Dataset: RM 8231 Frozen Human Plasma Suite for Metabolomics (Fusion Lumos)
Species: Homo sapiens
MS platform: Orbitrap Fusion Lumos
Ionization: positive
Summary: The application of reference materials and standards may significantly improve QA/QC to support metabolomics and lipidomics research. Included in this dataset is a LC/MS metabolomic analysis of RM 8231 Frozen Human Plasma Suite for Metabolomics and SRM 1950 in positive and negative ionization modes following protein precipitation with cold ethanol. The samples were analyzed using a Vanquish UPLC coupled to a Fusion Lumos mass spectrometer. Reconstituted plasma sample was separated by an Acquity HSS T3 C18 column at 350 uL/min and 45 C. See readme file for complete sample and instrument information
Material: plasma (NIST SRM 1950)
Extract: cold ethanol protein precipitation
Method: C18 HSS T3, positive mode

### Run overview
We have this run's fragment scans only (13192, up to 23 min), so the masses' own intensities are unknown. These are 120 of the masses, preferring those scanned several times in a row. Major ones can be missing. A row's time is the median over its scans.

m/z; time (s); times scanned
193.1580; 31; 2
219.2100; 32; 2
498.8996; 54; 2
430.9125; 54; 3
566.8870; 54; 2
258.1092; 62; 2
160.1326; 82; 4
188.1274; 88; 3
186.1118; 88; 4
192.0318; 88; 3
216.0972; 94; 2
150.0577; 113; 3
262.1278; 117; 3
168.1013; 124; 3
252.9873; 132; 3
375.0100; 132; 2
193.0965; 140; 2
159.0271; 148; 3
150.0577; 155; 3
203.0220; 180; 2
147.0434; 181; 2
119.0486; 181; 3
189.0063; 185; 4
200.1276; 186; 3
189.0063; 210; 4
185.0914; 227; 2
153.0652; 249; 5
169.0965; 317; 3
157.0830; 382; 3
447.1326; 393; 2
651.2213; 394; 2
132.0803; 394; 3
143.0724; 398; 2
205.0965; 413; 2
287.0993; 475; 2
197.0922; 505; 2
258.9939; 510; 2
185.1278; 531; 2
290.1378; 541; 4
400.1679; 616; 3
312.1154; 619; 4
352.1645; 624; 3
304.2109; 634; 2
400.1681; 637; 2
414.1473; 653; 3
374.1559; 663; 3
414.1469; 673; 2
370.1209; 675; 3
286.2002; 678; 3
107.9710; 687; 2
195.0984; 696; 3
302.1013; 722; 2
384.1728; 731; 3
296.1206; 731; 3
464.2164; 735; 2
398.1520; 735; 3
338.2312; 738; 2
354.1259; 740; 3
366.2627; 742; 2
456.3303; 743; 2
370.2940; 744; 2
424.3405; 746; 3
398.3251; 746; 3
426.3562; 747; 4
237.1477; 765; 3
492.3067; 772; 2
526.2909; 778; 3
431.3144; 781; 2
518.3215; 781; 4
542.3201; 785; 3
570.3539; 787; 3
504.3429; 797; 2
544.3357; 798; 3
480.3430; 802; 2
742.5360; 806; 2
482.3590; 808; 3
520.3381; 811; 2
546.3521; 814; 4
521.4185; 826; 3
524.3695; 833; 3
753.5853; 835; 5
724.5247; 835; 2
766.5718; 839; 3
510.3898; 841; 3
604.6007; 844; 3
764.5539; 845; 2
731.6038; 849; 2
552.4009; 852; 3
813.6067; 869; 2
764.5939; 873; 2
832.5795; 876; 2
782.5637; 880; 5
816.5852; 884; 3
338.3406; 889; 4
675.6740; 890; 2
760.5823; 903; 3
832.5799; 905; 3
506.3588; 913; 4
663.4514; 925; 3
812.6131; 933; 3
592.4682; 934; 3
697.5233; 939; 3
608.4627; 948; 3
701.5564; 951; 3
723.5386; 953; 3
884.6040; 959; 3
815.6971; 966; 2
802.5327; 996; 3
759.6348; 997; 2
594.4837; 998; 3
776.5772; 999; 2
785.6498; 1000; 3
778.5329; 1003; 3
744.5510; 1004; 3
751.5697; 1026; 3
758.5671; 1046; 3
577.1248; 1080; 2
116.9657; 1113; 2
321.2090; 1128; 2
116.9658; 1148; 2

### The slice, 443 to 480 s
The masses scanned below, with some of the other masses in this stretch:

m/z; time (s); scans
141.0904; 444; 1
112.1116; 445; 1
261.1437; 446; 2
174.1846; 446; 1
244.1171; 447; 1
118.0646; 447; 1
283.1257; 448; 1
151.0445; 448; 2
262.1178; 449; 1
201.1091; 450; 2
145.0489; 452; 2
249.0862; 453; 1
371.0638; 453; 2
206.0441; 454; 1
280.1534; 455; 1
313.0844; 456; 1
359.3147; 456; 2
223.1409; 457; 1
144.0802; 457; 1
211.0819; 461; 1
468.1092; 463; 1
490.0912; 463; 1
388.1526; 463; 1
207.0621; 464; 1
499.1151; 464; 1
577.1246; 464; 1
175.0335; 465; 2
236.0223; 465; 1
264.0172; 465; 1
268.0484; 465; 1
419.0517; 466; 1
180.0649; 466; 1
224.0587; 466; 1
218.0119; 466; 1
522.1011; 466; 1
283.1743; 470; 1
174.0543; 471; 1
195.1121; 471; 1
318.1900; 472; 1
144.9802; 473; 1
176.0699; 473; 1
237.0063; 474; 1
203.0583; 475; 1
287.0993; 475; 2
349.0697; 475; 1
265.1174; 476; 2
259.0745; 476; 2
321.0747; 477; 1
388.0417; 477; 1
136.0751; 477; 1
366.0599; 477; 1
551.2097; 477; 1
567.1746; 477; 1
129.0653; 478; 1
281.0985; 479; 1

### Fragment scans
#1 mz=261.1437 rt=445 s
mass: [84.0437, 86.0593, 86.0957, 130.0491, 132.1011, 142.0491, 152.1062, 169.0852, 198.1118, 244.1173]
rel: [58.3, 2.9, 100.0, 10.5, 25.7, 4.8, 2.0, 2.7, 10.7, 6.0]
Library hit: gamma-Glutamylleucine; C11H20N2O5; [M+H]+; C(O)(CCC(N)C(=O)O)=NC(CC(C)C)C(=O)O. No standard was run, so an isomer is possible. Class: Organic acids and derivatives / Carboxylic acids and derivatives.
Peak formulas, by exact mass: 84.0437 C4H6NO+ (loss of C7H15NO4); 86.0593 C4H8NO+ (loss of C7H13NO4); 86.0957 C5H12N+ (loss of C6H9NO5); 130.0491 C5H8NO3+ (loss of C6H13NO2); 132.1011 C6H14NO2+ (loss of C5H7NO3); 142.0491 C6H8NO3+ (loss of C5H13NO2); 152.1062 C9H14NO+ (loss of C2H7NO4); 169.0852 C9H13O3+ (loss of C2H8N2O2); 198.1118 C10H16NO3+ (loss of CH5NO2)

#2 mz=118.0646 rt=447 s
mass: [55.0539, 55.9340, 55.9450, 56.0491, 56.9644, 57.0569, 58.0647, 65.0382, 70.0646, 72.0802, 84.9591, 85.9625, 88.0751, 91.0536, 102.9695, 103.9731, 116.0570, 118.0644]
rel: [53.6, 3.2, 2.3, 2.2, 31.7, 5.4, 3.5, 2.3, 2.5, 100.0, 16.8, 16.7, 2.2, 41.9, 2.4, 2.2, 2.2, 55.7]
Ion formula probably C8H8N+. Much of the strong signal is not assigned to this ion.

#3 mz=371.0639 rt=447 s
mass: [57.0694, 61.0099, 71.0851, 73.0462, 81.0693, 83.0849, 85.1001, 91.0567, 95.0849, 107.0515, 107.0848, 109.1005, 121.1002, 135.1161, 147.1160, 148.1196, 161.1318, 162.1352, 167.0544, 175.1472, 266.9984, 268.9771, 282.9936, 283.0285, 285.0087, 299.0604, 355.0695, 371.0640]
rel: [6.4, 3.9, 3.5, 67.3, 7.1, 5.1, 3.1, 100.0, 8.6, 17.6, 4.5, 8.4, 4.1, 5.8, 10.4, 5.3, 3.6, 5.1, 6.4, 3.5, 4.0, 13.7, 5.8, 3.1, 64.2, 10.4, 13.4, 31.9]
Likely siloxane background ion.

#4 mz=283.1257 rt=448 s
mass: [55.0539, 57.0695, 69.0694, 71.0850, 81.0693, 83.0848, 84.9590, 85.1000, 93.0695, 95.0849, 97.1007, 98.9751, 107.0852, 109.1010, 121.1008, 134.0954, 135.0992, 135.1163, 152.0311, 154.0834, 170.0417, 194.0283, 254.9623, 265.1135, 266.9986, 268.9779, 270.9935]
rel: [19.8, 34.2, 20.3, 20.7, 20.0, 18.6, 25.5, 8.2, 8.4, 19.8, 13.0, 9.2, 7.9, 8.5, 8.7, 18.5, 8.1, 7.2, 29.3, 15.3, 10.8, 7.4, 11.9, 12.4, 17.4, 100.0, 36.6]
Comes out with scan 1, and together they fit one molecule, C11H20N2O5, as [M+H]+ there and [M+Na]+ here. The ion is then C11H20N2NaO5+.
Peak formulas, by exact mass: 55.0539 C4H7+; 57.0695 C4H9+; 69.0694 C5H9+; 71.0850 C5H11+; 81.0693 C6H9+; 83.0848 C6H11+; 85.1000 C6H13+ (loss of C5H7N2NaO5); 93.0695 C7H9+ (loss of C4H11N2NaO5); 95.0849 C7H11+ (loss of C4H9N2NaO5); 97.1007 C7H13+ (loss of C4H7N2NaO5); 107.0852 C8H11+ (loss of C3H9N2NaO5); 109.1010 C8H13+ (loss of C3H7N2NaO5); 121.1008 C9H13+ (loss of C2H7N2NaO5); 134.0954 C9H12N+; 135.1163 C10H15+ (loss of CH5N2NaO5); 152.0311 C5H7NNaO3+ (loss of C6H13NO2); 154.0834 C6H13NNaO2+ (loss of C5H7NO3); 170.0417 C5H9NNaO4+ (loss of C6H11NO); 265.1135 C11H18N2NaO4+ (loss of H2O)

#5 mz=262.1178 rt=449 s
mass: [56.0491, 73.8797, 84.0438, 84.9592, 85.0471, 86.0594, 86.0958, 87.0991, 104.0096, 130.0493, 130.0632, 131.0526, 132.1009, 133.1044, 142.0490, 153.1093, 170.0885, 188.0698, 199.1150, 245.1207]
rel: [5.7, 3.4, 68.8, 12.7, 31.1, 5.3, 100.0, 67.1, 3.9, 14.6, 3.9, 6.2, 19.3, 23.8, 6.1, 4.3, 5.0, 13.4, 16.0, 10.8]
[M+H]+ of C13H15N3O3; a weak lead is Glycyl-tryptophan, NCC(=O)NC(Cc1c[nH]c2ccccc12)C(=O)O or something close to it.
Peak formulas, by exact mass: 56.0491 C3H6N+; 84.0438 C4H6NO+ (loss of C9H10N2O2); 86.0594 C4H8NO+ (loss of C9H8N2O2); 86.0958 C5H12N+ (loss of C8H4N2O3); 130.0493 C5H8NO3+ (loss of C8H8N2); 142.0490 C6H8NO3+ (loss of C7H8N2); 188.0698 C11H10NO2+ (loss of C2H6N2O)

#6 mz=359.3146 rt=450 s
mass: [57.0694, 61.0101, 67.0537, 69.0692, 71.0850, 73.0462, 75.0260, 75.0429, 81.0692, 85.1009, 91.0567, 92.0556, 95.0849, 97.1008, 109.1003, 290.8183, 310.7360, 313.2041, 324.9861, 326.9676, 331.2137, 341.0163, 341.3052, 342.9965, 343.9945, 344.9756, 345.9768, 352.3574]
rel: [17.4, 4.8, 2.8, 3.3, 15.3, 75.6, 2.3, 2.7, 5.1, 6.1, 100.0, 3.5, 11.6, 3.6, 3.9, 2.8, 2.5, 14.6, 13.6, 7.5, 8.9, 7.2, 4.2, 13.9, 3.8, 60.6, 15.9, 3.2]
The ion is C21H43O4+. Much of the strong signal is not assigned to this ion.

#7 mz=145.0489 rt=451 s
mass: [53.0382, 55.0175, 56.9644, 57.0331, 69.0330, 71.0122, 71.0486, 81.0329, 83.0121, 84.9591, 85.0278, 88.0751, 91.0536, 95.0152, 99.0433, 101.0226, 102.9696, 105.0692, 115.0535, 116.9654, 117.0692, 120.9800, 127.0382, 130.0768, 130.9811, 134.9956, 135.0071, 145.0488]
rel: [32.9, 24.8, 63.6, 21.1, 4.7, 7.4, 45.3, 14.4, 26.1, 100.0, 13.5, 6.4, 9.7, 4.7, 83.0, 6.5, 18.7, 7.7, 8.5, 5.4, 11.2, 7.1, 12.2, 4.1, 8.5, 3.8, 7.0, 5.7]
The ion is C6H9O4+.
Peak formulas, by exact mass: 53.0382 C4H5+ (loss of C2H4O4); 55.0175 C3H3O+ (loss of C3H6O3); 57.0331 C3H5O+ (loss of C3H4O3); 69.0330 C4H5O+ (loss of C2H4O3); 71.0122 C3H3O2+ (loss of C3H6O2); 71.0486 C4H7O+ (loss of C2H2O3); 81.0329 C5H5O+ (loss of CH2O2 + H2O); 83.0121 C4H3O2+ (loss of C2H6O2); 85.0278 C4H5O2+ (loss of C2H4O2); 99.0433 C5H7O2+ (loss of CH2O2); 101.0226 C4H5O3+ (loss of C2H4O); 127.0382 C6H7O3+ (loss of H2O); 145.0488 C6H9O4+ precursor

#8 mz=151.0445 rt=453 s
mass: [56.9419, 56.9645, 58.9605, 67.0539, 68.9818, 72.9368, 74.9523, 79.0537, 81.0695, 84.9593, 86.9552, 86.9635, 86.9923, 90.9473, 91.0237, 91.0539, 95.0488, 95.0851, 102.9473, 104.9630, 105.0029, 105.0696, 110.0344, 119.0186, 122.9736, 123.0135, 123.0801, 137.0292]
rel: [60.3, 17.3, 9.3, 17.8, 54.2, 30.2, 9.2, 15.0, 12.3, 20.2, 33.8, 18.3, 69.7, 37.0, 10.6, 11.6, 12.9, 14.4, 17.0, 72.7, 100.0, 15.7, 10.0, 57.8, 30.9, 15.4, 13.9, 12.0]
Neutral losses: C2H4 to 123.0135, CH4O to 119.0186, C2H6O to 105.0029, C2H4O2 to 91.0237. Low-mass fragments fit 105.0696 C8H9+, 91.0539 C7H7+, 79.0537 C6H7+.

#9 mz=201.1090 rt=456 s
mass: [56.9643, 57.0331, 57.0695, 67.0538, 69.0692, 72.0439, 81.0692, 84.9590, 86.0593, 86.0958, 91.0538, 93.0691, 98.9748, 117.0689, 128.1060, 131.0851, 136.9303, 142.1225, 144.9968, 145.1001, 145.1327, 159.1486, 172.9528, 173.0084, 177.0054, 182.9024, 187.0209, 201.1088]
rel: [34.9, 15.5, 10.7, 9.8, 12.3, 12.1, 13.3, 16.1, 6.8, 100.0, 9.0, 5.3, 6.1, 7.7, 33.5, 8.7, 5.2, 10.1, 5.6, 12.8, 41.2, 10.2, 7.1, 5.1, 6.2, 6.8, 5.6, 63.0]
Low-mass fragments fit 128.1060 C7H14NO+, 57.0695 C4H9+.

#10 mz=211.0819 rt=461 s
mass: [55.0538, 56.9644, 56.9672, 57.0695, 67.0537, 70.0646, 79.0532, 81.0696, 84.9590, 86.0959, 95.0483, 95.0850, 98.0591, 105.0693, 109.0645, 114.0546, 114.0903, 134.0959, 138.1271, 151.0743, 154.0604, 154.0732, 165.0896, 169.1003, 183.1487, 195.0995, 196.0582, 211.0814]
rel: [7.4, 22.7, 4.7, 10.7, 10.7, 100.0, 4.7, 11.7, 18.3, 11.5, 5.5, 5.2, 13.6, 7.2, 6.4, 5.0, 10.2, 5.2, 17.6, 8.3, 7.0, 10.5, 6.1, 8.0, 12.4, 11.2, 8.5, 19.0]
Ion formula probably C8H11N4O3+.
Peak formulas, by exact mass: 55.0538 C4H7+ (loss of C4H4N4O3); 57.0695 C4H9+ (loss of C4H2N4O3); 67.0537 C5H7+ (loss of C3H4N4O3); 70.0646 C4H8N+ (loss of C4H3N3O3); 79.0532 C6H7+ (loss of C2H4N4O3); 81.0696 C6H9+ (loss of C2H2N4O3); 95.0483 C6H7O+ (loss of C2H4N4O2); 98.0591 C5H8NO+ (loss of C3H3N3O2); 114.0546 C5H8NO2+ (loss of C3H3N3O); 154.0604 C6H8N3O2+ (loss of C2H3NO); 154.0732 C7H10N2O2+•; 211.0814 C8H11N4O3+ precursor

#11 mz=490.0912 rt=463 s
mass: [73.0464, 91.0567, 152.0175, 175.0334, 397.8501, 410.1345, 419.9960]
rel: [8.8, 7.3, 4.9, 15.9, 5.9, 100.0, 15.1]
The ion is C19H22ClN5NaO5S+. This ion alone may not settle the call.

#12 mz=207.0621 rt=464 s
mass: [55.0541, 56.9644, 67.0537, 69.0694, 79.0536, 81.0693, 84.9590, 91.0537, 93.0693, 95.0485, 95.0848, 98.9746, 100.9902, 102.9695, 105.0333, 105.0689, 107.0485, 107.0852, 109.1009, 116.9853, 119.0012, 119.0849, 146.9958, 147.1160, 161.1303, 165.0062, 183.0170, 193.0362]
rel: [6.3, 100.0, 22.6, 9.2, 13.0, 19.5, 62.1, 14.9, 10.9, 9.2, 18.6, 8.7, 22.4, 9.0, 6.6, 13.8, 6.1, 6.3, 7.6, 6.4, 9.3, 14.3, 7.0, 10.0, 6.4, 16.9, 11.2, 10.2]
Ion C9H12NaO4+, likely [M+Na]+ of C9H12O4; structure open. Much of the strong signal is not assigned to this ion.

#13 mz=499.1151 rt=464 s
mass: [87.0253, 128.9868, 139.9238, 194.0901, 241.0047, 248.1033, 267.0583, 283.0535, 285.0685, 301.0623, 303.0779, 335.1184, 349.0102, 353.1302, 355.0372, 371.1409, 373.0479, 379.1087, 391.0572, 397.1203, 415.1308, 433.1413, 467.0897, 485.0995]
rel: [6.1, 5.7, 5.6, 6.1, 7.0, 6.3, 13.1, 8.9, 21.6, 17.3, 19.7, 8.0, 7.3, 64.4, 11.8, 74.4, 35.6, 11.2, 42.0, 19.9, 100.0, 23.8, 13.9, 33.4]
Likely iron adduct ion: FeC17H33NO10S+.

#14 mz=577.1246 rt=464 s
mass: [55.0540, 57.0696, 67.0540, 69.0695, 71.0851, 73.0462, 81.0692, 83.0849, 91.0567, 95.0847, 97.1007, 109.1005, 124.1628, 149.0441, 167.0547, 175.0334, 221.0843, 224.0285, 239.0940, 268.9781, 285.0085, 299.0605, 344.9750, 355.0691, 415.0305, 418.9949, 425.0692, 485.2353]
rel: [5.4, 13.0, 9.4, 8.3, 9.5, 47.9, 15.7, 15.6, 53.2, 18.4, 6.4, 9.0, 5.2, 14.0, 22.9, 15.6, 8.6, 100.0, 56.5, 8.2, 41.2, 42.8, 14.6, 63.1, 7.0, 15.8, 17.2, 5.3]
Likely siloxane background ion.

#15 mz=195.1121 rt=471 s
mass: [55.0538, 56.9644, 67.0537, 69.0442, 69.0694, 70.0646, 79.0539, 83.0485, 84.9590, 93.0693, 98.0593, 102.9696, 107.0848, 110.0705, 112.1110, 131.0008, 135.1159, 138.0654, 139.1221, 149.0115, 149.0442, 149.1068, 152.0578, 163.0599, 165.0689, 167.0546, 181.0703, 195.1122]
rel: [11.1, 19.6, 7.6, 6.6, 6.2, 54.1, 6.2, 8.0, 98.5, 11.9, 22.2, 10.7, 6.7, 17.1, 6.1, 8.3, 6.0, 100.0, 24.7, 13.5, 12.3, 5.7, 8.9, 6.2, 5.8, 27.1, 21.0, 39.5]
Ion formula probably C10H15N2O2+. Much of the strong signal is not assigned to this ion.

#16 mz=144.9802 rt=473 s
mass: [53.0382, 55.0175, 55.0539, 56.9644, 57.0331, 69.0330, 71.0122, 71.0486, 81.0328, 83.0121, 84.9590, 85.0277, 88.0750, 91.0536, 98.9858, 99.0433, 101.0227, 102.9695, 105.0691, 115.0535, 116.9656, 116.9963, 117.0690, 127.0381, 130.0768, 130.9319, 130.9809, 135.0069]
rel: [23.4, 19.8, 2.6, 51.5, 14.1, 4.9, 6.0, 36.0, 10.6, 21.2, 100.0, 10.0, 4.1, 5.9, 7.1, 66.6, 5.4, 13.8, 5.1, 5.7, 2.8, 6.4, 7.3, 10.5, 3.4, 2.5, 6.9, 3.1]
Neutral losses: C2H2O to 102.9695, C2H4O2 to 84.9590. Low-mass fragments fit 83.0121 C4H3O2+.

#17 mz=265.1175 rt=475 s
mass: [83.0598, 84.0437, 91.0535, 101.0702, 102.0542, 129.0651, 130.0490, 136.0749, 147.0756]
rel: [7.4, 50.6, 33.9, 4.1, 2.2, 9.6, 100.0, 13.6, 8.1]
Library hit: Phenylacetylglutamine; C13H16N2O4; [M+H]+; NC(=O)CCC(NC(=O)Cc1ccccc1)C(=O)O.
Peak formulas, by exact mass: 83.0598 C4H7N2+ (loss of C9H10O4); 84.0437 C4H6NO+ (loss of C9H11NO3); 91.0535 C7H7+ benzyl/tropylium; 101.0702 C4H9N2O+ (loss of C9H8O3); 102.0542 C4H8NO2+ (loss of C9H9NO2); 129.0651 C5H9N2O2+ (loss of C8H8O2); 130.0490 C5H8NO3+ (loss of C8H9NO); 136.0749 C8H10NO+ (loss of C5H7NO3); 147.0756 C5H11N2O3+ (loss of C8H6O)

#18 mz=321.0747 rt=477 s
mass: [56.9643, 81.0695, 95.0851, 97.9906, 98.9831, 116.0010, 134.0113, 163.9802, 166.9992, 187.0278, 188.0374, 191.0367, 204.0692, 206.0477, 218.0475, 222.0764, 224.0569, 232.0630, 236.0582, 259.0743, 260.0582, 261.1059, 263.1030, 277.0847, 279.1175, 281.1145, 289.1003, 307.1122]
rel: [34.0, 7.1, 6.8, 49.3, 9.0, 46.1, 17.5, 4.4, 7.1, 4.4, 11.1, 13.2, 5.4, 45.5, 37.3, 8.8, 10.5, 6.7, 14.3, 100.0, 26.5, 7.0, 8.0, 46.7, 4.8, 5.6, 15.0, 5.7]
Likely calcium adduct ion: CaC13H17N2O5+.

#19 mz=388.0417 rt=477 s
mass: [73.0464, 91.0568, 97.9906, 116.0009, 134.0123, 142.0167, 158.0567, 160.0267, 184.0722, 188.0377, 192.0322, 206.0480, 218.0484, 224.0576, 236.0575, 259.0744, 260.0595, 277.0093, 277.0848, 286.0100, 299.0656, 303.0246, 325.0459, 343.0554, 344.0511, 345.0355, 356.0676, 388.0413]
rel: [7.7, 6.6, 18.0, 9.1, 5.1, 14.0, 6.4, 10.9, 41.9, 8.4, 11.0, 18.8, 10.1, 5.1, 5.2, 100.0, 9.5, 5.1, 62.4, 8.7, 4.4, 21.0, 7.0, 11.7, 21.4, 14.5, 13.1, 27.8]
Neutral losses: HNCO to 345.0355, CO2 to 344.0511.

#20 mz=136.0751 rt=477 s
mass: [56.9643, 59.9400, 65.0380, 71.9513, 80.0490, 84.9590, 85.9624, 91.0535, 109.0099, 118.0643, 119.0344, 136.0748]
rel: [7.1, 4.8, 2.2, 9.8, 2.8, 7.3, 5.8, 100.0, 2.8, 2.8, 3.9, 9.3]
The ion is C8H10NO+. A better scan would help confirm this.
Peak formulas, by exact mass: 91.0535 C7H7+ (loss of CH3NO); 136.0748 C8H10NO+ precursor

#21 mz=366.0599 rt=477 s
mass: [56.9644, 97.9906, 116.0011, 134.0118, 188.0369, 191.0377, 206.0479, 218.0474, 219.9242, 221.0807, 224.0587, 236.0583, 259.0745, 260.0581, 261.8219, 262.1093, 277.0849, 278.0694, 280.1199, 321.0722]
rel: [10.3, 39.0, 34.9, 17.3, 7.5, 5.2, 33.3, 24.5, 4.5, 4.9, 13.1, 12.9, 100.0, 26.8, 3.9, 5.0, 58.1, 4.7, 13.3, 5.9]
Likely calcium adduct ion: CaC13H16N3O7+.

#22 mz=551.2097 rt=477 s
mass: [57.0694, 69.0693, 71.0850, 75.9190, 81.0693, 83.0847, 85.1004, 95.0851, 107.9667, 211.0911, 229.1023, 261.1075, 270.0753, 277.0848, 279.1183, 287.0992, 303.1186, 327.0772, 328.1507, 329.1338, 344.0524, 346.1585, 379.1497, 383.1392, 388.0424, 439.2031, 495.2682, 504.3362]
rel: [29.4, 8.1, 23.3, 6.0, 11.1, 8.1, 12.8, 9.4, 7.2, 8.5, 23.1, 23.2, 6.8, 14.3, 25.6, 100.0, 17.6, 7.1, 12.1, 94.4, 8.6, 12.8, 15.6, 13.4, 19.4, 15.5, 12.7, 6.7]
Appears at about the same time as scan 17, and together they fit one molecule, C13H16N2O4, as [M+H]+ there and [2M+Na]+ here. So this ion is probably C26H32N4NaO8+.
Peak formulas, by exact mass: 57.0694 C4H9+; 69.0693 C5H9+; 71.0850 C5H11+; 81.0693 C6H9+; 83.0847 C6H11+; 85.1004 C6H13+; 95.0851 C7H11+; 211.0911 C6H15N2O6+; 261.1075 C13H18NaO4+; 277.0848 C18H13O3+; 279.1183 C13H20NaO5+; 287.0992 C13H16N2NaO4+; 327.0772 C11H16N2NaO8+; 329.1338 C17H22NaO5+; 346.1585 C14H24N3O7+; 379.1497 C21H24NaO5+ (loss of C5H8N4O3); 383.1392 C15H24N2NaO8+ (loss of C11H8N2)

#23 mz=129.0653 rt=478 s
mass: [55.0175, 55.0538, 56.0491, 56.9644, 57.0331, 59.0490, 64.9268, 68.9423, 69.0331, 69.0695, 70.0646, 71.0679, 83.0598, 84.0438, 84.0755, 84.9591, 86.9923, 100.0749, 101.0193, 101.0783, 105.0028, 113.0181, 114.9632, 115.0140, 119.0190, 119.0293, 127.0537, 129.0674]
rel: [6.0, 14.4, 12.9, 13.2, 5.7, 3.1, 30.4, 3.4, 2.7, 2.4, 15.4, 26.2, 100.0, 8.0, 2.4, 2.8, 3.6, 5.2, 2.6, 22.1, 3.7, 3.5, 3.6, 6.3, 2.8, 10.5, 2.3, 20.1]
Ion C5H9N2O2+, likely [M+H]+ of C5H8N2O2; structure open. Class: Carboxylic acids and derivatives.
Peak formulas, by exact mass: 55.0175 C3H3O+ (loss of C2H6N2O); 55.0538 C4H7+ (loss of CH2N2O2); 56.0491 C3H6N+ (loss of C2H3NO2); 57.0331 C3H5O+ (loss of C2H4N2O); 70.0646 C4H8N+ (loss of CHNO2); 83.0598 C4H7N2+ (loss of CH2O2); 84.0438 C4H6NO+ (loss of CH3NO)
Ranked candidates for C5H8N2O2 [M+H]+: 2-Amino-4-cyanobutanoic acid, N#CCCC(N)C(=O)O: 0.15; none of these: 0.85

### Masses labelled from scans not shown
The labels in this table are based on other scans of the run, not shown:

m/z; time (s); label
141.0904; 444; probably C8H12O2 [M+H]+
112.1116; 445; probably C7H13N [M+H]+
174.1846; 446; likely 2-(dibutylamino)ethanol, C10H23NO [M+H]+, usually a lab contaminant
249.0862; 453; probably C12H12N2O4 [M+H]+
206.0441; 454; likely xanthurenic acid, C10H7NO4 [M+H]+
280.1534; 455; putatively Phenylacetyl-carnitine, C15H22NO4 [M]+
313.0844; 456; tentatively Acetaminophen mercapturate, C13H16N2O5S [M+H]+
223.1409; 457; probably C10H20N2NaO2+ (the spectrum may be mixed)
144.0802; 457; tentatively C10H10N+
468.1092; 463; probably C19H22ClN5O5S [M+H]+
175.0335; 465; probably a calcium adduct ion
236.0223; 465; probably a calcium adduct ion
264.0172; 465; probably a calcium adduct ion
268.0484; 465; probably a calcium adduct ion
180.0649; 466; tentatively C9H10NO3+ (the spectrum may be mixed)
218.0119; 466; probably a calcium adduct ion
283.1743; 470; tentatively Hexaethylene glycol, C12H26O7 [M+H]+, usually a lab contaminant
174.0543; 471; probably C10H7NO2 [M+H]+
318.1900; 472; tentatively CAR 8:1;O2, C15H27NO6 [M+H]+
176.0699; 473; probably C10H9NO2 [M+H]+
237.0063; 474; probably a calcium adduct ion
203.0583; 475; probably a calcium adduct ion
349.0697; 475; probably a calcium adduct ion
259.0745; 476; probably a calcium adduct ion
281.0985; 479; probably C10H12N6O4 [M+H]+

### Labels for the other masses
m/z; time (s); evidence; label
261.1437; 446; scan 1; putatively gamma-Glutamylleucine or an isomer, C11H20N2O5 [M+H]+
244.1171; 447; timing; probably [M+H-NH3]+ of the molecule that gives 261.1437 (putatively gamma-Glutamylleucine or an isomer)
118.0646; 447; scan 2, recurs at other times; tentatively C8H8N+ (the spectrum may be mixed) (perhaps background, or a peak's tail)
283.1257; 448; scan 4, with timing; probably [M+Na]+ of the molecule that gives 261.1437 (putatively gamma-Glutamylleucine or an isomer)
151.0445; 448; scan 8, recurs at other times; unknown (perhaps background, or a peak's tail)
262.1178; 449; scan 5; tentatively Glycyl-tryptophan or an isomer, C13H15N3O3 [M+H]+
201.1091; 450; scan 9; unknown
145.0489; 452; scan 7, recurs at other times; C6H9O4+ (perhaps background, or a peak's tail)
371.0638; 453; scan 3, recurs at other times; probably a siloxane background ion (perhaps background, or a peak's tail)
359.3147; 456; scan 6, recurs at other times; probably C21H43O4+ (the spectrum may be mixed) (perhaps background, or a peak's tail)
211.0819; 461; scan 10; tentatively C8H11N4O3+
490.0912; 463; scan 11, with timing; probably [M+Na]+ of the molecule that gives 468.1092 (C19H22ClN5O5S)
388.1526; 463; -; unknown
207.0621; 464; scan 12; probably C9H12O4 [M+Na]+ (the spectrum may be mixed)
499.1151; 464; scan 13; probably an iron adduct ion
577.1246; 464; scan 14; probably a siloxane background ion
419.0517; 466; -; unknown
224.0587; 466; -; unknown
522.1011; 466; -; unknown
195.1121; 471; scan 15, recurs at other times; tentatively C10H15N2O2+ (the spectrum may be mixed) (perhaps background, or a peak's tail)
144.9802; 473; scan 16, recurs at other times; unknown (perhaps background, or a peak's tail)
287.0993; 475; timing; probably [M+Na]+ of the molecule that gives 265.1174 (putatively Phenylacetylglutamine)
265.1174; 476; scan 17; putatively Phenylacetylglutamine, C13H16N2O4 [M+H]+
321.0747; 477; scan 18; probably a calcium adduct ion
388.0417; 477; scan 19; unknown
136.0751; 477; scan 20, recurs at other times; probably C8H10NO+ (perhaps background, or a peak's tail)
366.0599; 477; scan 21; probably a calcium adduct ion
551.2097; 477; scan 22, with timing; probably [2M+Na]+ of the molecule that gives 265.1174 (putatively Phenylacetylglutamine)
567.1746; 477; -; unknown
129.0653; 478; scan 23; probably C5H8N2O2 [M+H]+

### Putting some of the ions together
- At 446 s, 3 masses probably come from one molecule, putatively gamma-Glutamylleucine or an isomer (C11H20N2O5): 261.1437 [M+H]+, 283.1257 [M+Na]+ and 244.1171 [M+H-NH3]+.
- At 463 s, 2 masses probably come from one molecule, C19H22ClN5O5S: 468.1092 [M+H]+ and 490.0912 [M+Na]+.
- At 476 s, 3 masses probably come from one molecule, putatively Phenylacetylglutamine (C13H16N2O4): 265.1174 [M+H]+, 287.0993 [M+Na]+ and 551.2097 [2M+Na]+.